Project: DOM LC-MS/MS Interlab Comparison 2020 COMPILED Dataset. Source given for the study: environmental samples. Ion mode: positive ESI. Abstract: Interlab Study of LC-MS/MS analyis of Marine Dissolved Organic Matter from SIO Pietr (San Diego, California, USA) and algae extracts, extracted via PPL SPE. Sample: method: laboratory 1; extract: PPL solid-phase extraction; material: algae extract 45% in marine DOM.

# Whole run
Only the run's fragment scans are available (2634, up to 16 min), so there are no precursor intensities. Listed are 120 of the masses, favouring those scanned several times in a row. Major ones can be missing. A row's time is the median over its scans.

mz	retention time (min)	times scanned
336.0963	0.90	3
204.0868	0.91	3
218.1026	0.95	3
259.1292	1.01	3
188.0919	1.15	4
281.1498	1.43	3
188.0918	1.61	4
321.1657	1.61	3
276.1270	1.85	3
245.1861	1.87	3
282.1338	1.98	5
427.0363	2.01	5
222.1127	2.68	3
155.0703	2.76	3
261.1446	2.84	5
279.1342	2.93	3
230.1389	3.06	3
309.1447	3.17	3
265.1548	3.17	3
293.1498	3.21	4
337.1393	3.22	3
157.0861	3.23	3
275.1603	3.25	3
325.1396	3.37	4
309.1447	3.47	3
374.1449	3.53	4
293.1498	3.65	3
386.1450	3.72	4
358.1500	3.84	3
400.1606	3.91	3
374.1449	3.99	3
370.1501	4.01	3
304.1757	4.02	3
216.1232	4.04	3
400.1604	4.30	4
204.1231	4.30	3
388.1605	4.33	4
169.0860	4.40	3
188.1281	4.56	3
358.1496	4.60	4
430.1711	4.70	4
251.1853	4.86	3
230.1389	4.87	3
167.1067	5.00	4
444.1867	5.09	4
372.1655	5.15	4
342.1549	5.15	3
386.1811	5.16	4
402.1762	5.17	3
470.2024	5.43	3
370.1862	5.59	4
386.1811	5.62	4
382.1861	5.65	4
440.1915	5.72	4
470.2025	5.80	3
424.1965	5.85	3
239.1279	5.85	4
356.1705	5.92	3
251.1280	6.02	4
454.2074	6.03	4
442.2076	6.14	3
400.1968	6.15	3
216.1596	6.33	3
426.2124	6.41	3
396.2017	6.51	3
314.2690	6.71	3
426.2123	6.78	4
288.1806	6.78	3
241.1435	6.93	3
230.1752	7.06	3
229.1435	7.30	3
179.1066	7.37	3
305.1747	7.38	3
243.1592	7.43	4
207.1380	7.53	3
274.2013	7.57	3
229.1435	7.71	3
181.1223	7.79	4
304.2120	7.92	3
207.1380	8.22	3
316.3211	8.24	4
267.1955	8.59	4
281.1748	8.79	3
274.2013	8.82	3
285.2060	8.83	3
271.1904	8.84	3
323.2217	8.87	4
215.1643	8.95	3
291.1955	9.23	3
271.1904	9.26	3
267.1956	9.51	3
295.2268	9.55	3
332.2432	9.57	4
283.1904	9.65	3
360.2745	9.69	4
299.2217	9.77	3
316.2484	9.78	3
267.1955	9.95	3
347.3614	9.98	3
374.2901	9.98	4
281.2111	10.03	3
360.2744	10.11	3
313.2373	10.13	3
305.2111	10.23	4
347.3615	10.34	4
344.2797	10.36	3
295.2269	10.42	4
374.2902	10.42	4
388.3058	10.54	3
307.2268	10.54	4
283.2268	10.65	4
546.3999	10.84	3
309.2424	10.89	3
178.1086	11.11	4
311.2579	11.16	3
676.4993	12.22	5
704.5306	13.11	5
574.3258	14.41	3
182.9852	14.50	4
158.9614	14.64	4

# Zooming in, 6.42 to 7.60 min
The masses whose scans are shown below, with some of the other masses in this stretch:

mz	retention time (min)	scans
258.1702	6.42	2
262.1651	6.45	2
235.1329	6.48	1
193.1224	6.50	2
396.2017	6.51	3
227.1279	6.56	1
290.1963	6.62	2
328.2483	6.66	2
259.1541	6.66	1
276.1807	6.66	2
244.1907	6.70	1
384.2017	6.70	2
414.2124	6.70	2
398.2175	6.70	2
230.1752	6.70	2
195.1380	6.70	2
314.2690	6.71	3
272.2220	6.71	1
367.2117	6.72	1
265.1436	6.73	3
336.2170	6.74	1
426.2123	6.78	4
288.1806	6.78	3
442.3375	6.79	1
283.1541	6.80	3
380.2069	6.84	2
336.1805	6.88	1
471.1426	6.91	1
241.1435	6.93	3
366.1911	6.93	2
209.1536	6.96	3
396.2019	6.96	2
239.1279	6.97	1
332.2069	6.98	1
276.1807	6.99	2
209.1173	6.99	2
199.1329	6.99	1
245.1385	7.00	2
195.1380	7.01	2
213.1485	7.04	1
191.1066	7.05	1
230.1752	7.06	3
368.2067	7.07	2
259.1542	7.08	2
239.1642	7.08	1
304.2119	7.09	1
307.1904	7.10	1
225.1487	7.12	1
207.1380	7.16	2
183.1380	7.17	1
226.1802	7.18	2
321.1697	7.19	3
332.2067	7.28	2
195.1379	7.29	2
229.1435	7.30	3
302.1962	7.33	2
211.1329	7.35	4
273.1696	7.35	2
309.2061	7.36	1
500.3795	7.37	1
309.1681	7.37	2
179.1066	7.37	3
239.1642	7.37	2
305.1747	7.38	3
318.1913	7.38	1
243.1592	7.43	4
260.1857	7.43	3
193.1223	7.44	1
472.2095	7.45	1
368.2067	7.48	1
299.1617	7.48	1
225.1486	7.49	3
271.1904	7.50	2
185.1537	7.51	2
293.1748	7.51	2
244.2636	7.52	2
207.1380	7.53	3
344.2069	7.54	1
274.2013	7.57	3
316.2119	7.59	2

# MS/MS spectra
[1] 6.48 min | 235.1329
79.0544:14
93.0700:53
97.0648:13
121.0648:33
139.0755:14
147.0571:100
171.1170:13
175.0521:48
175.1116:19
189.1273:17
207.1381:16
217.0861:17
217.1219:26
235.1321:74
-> Assigned ions: 217.1219 C14H17O2+, 121.0648 C8H9O+, 93.0700 C7H9+. The ion is C14H19O3+. Estimated probability 1.00.

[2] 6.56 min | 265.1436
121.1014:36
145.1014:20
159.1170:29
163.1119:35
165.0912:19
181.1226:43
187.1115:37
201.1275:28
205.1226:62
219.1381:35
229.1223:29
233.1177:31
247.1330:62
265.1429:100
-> Fragments: 247.1330 C15H19O3+, 205.1226 C13H17O2+, 187.1115 C13H15O+, 181.1226 C11H17O2+. The ion is C15H21O4+. Estimated probability 1.00.

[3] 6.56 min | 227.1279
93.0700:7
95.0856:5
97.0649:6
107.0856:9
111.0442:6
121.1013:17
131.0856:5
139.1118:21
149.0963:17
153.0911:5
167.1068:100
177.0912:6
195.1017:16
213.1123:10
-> Assigned product ions: 213.1123 C11H17O4+, 195.1017 C11H15O3+, 167.1068 C10H15O2+, 149.0963 C10H13O+, 139.1118 C9H15O+, 107.0856 C8H11+. The ion is C12H19O4+. Possibly formed in the source. Estimated probability 1.00.

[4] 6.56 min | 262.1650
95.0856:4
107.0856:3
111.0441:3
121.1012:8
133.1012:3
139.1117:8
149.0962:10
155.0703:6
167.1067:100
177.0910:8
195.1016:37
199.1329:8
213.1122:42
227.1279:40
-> Assigned product ions: 213.1122 C11H17O4+, 167.1067 C10H15O2+. Ion C12H24NO5+, likely [M+NH4]+ of C12H20O5; structure open. Estimated probability 0.99.

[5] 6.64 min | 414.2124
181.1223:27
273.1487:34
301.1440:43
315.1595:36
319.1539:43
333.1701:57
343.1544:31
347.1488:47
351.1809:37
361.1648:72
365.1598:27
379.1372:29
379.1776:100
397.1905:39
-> Peaks explained: 361.1648 C20H25O6+, 347.1488 C19H23O6+, 333.1701 C19H25O5+, 301.1440 C18H21O4+. Ion C20H32NO8+, likely [M+NH4]+ of C20H28O8; structure open. Estimated probability 0.95.

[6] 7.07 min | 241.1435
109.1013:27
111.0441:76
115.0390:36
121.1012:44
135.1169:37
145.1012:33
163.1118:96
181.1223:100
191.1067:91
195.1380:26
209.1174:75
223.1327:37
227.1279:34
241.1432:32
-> Fragment formulas: 209.1174 C12H17O3+, 191.1067 C12H15O2+, 181.1223 C11H17O2+, 163.1118 C11H15O+, 135.1169 C10H15+, 111.0441 C6H7O2+. The ion is C13H21O4+. Estimated probability 0.99.

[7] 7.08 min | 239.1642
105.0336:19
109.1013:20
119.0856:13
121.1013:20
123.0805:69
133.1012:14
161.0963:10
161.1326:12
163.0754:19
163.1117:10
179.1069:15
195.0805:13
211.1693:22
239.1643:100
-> Peaks explained: 211.1693 C13H23O2+, 123.0805 C8H11O+, 109.1013 C8H13+. Ion C14H23O3+, likely [M+H]+ of C14H22O3; structure open. Estimated probability 0.72.
Ranked candidates for C14H22O3 [M+H]+: 2-[(3S,4R)-4-methyl-2-oxo-3-(3-oxobutyl)cyclohexyl]propanal, CC(=O)CCC1C(=O)C(C(C)C=O)CCC1C 0.06; 10,16-dioxatetracyclo[7.6.1.01,11.04,9]hexadecan-11-ol, OC12CCCCC13CCC1CCCCC1(O2)O3 0.05; none of these 0.89

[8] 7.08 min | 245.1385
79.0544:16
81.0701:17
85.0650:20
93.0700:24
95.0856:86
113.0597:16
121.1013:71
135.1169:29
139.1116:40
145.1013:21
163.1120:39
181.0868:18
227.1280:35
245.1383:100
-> Fragments: 139.1116 C9H15O+, 95.0856 C7H11+. The ion is C12H21O5+. Estimated probability 1.00.

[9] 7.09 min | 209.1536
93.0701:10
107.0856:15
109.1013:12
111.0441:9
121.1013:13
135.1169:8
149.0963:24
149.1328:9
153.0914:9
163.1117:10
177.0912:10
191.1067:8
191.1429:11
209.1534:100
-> Fragments: 149.0963 C10H13O+, 107.0856 C8H11+. The ion is C13H21O2+. Estimated probability 1.00.

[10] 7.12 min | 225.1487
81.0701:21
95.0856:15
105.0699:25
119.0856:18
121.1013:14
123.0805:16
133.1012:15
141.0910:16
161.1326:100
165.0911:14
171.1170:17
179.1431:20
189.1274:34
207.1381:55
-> Peaks explained: 207.1381 C13H19O2+, 161.1326 C12H17+. Ion C13H21O3+, likely [M+H]+ of C13H20O3; structure open. Estimated probability 0.90.

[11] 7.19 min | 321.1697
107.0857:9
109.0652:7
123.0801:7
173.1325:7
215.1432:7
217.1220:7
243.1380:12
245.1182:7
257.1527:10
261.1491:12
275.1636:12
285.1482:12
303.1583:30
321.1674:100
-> Losses from the precursor: H2O to 303.1583, 2 H2O to 285.1482, CH2O2 to 275.1636, C2H4O2 to 261.1491. Fragments with one fitting formula: 173.1325 C13H17+, 123.0801 C8H11O+, 109.0652 C7H9O+, 107.0857 C8H11+.

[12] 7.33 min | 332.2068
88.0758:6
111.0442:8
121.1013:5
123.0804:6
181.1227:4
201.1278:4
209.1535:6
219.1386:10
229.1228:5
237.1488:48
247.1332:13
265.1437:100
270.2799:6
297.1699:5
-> Peaks explained: 265.1437 C15H21O4+, 247.1332 C15H19O3+, 237.1488 C14H21O3+, 219.1386 C14H19O2+. Ion C16H30NO6+, likely [M+NH4]+ of C16H26O6; structure open. Estimated probability 1.00.

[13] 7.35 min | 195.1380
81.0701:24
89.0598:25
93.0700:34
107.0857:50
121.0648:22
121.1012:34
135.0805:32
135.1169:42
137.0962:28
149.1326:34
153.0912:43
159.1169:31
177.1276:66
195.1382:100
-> Fragment formulas: 177.1276 C12H17O+, 153.0912 C9H13O2+, 107.0857 C8H11+. The ion is C12H19O2+. Estimated probability 1.00.

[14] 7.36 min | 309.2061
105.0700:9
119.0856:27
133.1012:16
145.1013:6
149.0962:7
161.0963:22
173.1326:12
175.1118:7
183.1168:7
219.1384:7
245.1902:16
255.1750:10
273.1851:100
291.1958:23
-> Fragment formulas: 273.1851 C18H25O2+, 119.0856 C9H11+. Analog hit: FA 18:2;O3 | [M+H-H2O]+ | delta -2.0157 | -H2. That gives C18H29O4+. The scaffold is a hypothesis.

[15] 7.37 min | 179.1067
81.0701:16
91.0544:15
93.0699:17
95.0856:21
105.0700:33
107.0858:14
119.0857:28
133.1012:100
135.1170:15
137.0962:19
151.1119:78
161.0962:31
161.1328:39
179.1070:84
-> Assigned product ions: 161.0962 C11H13O+, 151.1119 C10H15O+, 133.1012 C10H13+, 119.0857 C9H11+, 105.0700 C8H9+, 95.0856 C7H11+. The ion is C11H15O2+. Estimated probability 1.00.

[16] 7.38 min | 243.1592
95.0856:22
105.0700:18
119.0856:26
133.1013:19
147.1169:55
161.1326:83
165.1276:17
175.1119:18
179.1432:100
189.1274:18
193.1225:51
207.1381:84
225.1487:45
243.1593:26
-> Fragment formulas: 207.1381 C13H19O2+, 179.1432 C12H19O+, 161.1326 C12H17+. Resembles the [M+H]+ spectrum of Palitantin (CCCC=CC=CC1CC(O)C(O)C(=O)C1CO, m/z 255.1591); the precursor differs by -C. That gives C13H22O4 ([M+H]+). The formula is firmer than the structure.

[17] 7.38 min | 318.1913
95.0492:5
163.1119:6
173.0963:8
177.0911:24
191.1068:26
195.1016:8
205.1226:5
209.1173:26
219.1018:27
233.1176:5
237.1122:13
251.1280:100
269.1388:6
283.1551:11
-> Ion C15H28NO6+, likely [M+NH4]+ of C15H24O6; structure open. Estimated probability 0.99.

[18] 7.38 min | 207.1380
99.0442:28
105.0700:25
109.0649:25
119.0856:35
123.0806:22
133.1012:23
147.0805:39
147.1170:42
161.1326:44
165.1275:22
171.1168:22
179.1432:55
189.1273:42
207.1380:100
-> Fragments: 189.1273 C13H17O+, 179.1432 C12H19O+, 161.1326 C12H17+, 147.1170 C11H15+, 147.0805 C10H11O+, 119.0856 C9H11+. The ion is C13H19O2+. Estimated probability 1.00.

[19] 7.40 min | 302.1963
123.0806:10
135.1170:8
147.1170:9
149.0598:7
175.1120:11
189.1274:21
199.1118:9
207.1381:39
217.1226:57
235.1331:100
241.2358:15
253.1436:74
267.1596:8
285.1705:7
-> Assigned product ions: 253.1436 C14H21O4+, 235.1331 C14H19O3+. The ion is C15H28NO5+. Estimated probability 1.00.

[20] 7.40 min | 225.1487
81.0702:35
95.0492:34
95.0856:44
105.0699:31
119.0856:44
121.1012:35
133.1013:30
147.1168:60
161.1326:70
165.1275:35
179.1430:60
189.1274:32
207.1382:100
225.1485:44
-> Peaks explained: 207.1382 C13H19O2+, 179.1430 C12H19O+, 161.1326 C12H17+, 147.1168 C11H15+. The ion is C13H21O3+. Estimated probability 1.00.

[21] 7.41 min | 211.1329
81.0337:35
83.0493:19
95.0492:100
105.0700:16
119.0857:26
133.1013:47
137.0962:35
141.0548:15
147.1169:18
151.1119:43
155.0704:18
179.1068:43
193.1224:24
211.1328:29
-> Assigned product ions: 151.1119 C10H15O+, 133.1013 C10H13+, 95.0492 C6H7O+. The ion is C12H19O3+. Estimated probability 1.00.

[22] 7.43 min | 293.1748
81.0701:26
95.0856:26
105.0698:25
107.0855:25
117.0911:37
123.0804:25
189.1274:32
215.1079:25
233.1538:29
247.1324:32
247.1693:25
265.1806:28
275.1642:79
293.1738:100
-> Fragment formulas: 275.1642 C17H23O3+, 247.1324 C15H19O3+, 189.1274 C13H17O+. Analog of parthenolide (C=C1C(=O)OC2C1CCC(C)=CCCC1(C)OC21); mass difference +44.0262, +C2H4O. Ion C17H25O4+, neutral C17H24O4. The link is tentative.

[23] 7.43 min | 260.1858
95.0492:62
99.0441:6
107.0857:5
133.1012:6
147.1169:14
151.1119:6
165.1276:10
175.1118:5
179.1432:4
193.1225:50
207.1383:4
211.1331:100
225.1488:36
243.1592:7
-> Peaks explained: 211.1331 C12H19O3+, 95.0492 C6H7O+. The ion is C13H26NO4+. Estimated probability 1.00.

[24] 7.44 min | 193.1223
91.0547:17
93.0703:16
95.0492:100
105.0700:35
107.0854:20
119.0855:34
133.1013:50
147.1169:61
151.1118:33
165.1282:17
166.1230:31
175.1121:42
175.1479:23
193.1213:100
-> Fragments: 175.1121 C12H15O+, 147.1169 C11H15+, 133.1013 C10H13+, 95.0492 C6H7O+. The ion is C12H17O2+. Estimated probability 1.00.

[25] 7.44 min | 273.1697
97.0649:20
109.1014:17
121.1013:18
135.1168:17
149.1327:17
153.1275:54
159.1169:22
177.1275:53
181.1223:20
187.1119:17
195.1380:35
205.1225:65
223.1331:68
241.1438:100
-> Peaks explained: 241.1438 C13H21O4+, 223.1331 C13H19O3+, 205.1225 C13H17O2+. Ion C14H25O5+, likely [M+H]+ of C14H24O5; structure open. Estimated probability 0.95.

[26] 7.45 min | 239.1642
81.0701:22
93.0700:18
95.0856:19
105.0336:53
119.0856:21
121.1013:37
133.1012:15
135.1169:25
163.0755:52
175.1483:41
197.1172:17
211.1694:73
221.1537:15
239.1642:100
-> Assigned ions: 211.1694 C13H23O2+, 175.1483 C13H19+, 135.1169 C10H15+, 105.0336 C7H5O+. The ion is C14H23O3+. Estimated probability 0.99.

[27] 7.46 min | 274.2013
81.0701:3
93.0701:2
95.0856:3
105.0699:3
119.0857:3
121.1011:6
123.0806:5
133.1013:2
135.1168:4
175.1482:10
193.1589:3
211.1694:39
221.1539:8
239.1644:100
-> Fragment formulas: 239.1644 C14H23O3+, 221.1539 C14H21O2+, 211.1694 C13H23O2+, 175.1482 C13H19+, 135.1168 C10H15+, 123.0806 C8H11O+. The ion is C14H28NO4+. Estimated probability 1.00.

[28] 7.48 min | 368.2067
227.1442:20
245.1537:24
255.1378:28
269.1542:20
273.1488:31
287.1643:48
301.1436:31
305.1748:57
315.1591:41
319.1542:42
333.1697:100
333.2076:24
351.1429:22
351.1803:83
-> Assigned product ions: 351.1803 C19H27O6+, 333.1697 C19H25O5+. Ion C19H30NO6+, likely [M+NH4]+ of C19H26O6; structure open. Estimated probability 0.95.

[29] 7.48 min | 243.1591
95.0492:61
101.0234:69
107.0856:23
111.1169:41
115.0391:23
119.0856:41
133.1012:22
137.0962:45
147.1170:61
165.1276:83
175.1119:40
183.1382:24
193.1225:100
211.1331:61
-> Assigned ions: 193.1225 C12H17O2+, 165.1276 C11H17O+, 147.1170 C11H15+, 101.0234 C4H5O3+. The ion is C13H23O4+. Estimated probability 1.00.

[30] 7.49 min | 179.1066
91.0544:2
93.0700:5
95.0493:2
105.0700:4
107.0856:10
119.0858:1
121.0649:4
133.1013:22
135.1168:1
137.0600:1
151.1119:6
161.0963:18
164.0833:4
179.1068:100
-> Fragments: 161.0963 C11H13O+, 133.1013 C10H13+. The ion is C11H15O2+. Estimated probability 1.00.

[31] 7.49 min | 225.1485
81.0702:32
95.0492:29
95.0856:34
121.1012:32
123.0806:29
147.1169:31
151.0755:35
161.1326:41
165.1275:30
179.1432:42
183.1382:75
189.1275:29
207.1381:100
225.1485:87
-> Assigned ions: 207.1381 C13H19O2+, 183.1382 C11H19O2+. The ion is C13H21O3+. Estimated probability 1.00.

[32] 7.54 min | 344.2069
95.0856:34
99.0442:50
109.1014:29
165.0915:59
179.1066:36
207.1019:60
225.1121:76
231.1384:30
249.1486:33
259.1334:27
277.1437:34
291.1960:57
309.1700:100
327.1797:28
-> Best ion formula, uncertain: C17H30NO6+. This scan alone may not settle the call. Estimated probability 0.82.

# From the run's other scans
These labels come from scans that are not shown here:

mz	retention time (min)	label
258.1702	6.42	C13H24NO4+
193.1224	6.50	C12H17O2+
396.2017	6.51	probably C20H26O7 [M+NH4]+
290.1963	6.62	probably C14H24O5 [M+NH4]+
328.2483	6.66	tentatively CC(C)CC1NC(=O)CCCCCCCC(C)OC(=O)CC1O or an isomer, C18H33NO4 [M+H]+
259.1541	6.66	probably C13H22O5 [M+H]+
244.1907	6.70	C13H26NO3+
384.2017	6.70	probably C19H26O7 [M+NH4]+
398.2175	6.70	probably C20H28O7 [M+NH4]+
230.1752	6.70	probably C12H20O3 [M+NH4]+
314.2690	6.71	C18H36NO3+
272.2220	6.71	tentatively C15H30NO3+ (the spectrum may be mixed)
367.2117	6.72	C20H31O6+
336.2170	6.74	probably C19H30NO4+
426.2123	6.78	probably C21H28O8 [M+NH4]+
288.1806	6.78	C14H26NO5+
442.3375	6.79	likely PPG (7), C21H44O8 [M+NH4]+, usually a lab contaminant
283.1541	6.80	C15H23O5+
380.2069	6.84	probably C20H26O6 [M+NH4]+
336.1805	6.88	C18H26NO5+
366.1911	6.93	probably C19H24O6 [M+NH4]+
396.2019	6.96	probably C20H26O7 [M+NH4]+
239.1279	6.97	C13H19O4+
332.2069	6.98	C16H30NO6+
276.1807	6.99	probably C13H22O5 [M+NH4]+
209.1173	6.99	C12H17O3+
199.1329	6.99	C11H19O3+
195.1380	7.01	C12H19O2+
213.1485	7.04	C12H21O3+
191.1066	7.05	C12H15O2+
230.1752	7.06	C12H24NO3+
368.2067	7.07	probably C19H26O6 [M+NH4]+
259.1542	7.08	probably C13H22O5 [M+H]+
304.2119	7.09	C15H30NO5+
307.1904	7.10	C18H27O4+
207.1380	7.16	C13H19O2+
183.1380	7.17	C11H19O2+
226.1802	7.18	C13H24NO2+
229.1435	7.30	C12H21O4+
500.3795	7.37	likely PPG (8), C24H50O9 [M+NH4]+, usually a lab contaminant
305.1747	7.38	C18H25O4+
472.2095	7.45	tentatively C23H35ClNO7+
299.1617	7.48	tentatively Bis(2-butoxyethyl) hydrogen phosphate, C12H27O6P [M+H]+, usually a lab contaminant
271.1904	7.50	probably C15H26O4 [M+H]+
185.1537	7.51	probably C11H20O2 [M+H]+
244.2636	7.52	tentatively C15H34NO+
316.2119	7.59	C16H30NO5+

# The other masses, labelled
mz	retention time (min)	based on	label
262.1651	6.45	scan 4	probably C12H20O5 [M+NH4]+
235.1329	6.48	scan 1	C14H19O3+
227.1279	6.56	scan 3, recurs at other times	C12H19O4+ (perhaps background, or a peak's tail)
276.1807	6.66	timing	probably [M+NH4]+ of the molecule that gives 259.1541 (C13H22O5)
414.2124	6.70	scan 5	probably C20H28O8 [M+NH4]+
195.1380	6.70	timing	probably [M+H-H2O]+ of the molecule that gives 230.1752 (C12H20O3)
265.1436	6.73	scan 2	C15H21O4+
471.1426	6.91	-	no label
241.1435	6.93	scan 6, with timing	probably [M+H-H2O]+ of the molecule that gives 276.1807 (C13H22O5)
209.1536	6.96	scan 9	C13H21O2+
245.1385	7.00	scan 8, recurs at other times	C12H21O5+ (perhaps background, or a peak's tail)
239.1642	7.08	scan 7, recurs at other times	probably C14H22O3 [M+H]+ (perhaps background, or a peak's tail)
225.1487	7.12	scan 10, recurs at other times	probably C13H20O3 [M+H]+ (perhaps background, or a peak's tail)
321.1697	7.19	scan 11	no label
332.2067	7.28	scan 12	probably C16H26O6 [M+NH4]+
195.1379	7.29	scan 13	C12H19O2+
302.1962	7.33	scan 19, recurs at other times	C15H28NO5+ (perhaps background, or a peak's tail)
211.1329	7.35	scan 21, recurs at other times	C12H19O3+ (perhaps background, or a peak's tail)
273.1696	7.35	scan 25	probably C14H24O5 [M+H]+
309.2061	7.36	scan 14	C18H29O4+
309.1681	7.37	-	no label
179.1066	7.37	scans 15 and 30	C11H15O2+
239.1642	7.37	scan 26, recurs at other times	C14H23O3+ (perhaps background, or a peak's tail)
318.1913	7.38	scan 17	probably C15H24O6 [M+NH4]+
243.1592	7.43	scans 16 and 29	probably C13H22O4 [M+H]+
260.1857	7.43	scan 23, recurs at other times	C13H26NO4+ (perhaps background, or a peak's tail)
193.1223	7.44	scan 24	C12H17O2+
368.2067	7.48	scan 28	probably C19H26O6 [M+NH4]+
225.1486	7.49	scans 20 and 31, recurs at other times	C13H21O3+ (perhaps background, or a peak's tail)
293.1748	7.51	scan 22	C17H25O4+
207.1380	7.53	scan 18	C13H19O2+
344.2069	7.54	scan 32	tentatively C17H30NO6+
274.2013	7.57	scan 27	C14H28NO4+

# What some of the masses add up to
- At 6.66 min, 2 masses probably come from one molecule, C13H22O5: 259.1541 [M+H]+ and 276.1807 [M+NH4]+.
- At 6.70 min, 2 masses probably come from one molecule, C12H20O3: 230.1752 [M+NH4]+ and 195.1380 [M+H-H2O]+.
- At 6.99 min, 2 masses probably come from one molecule, C13H22O5: 276.1807 [M+NH4]+ and 241.1435 [M+H-H2O]+.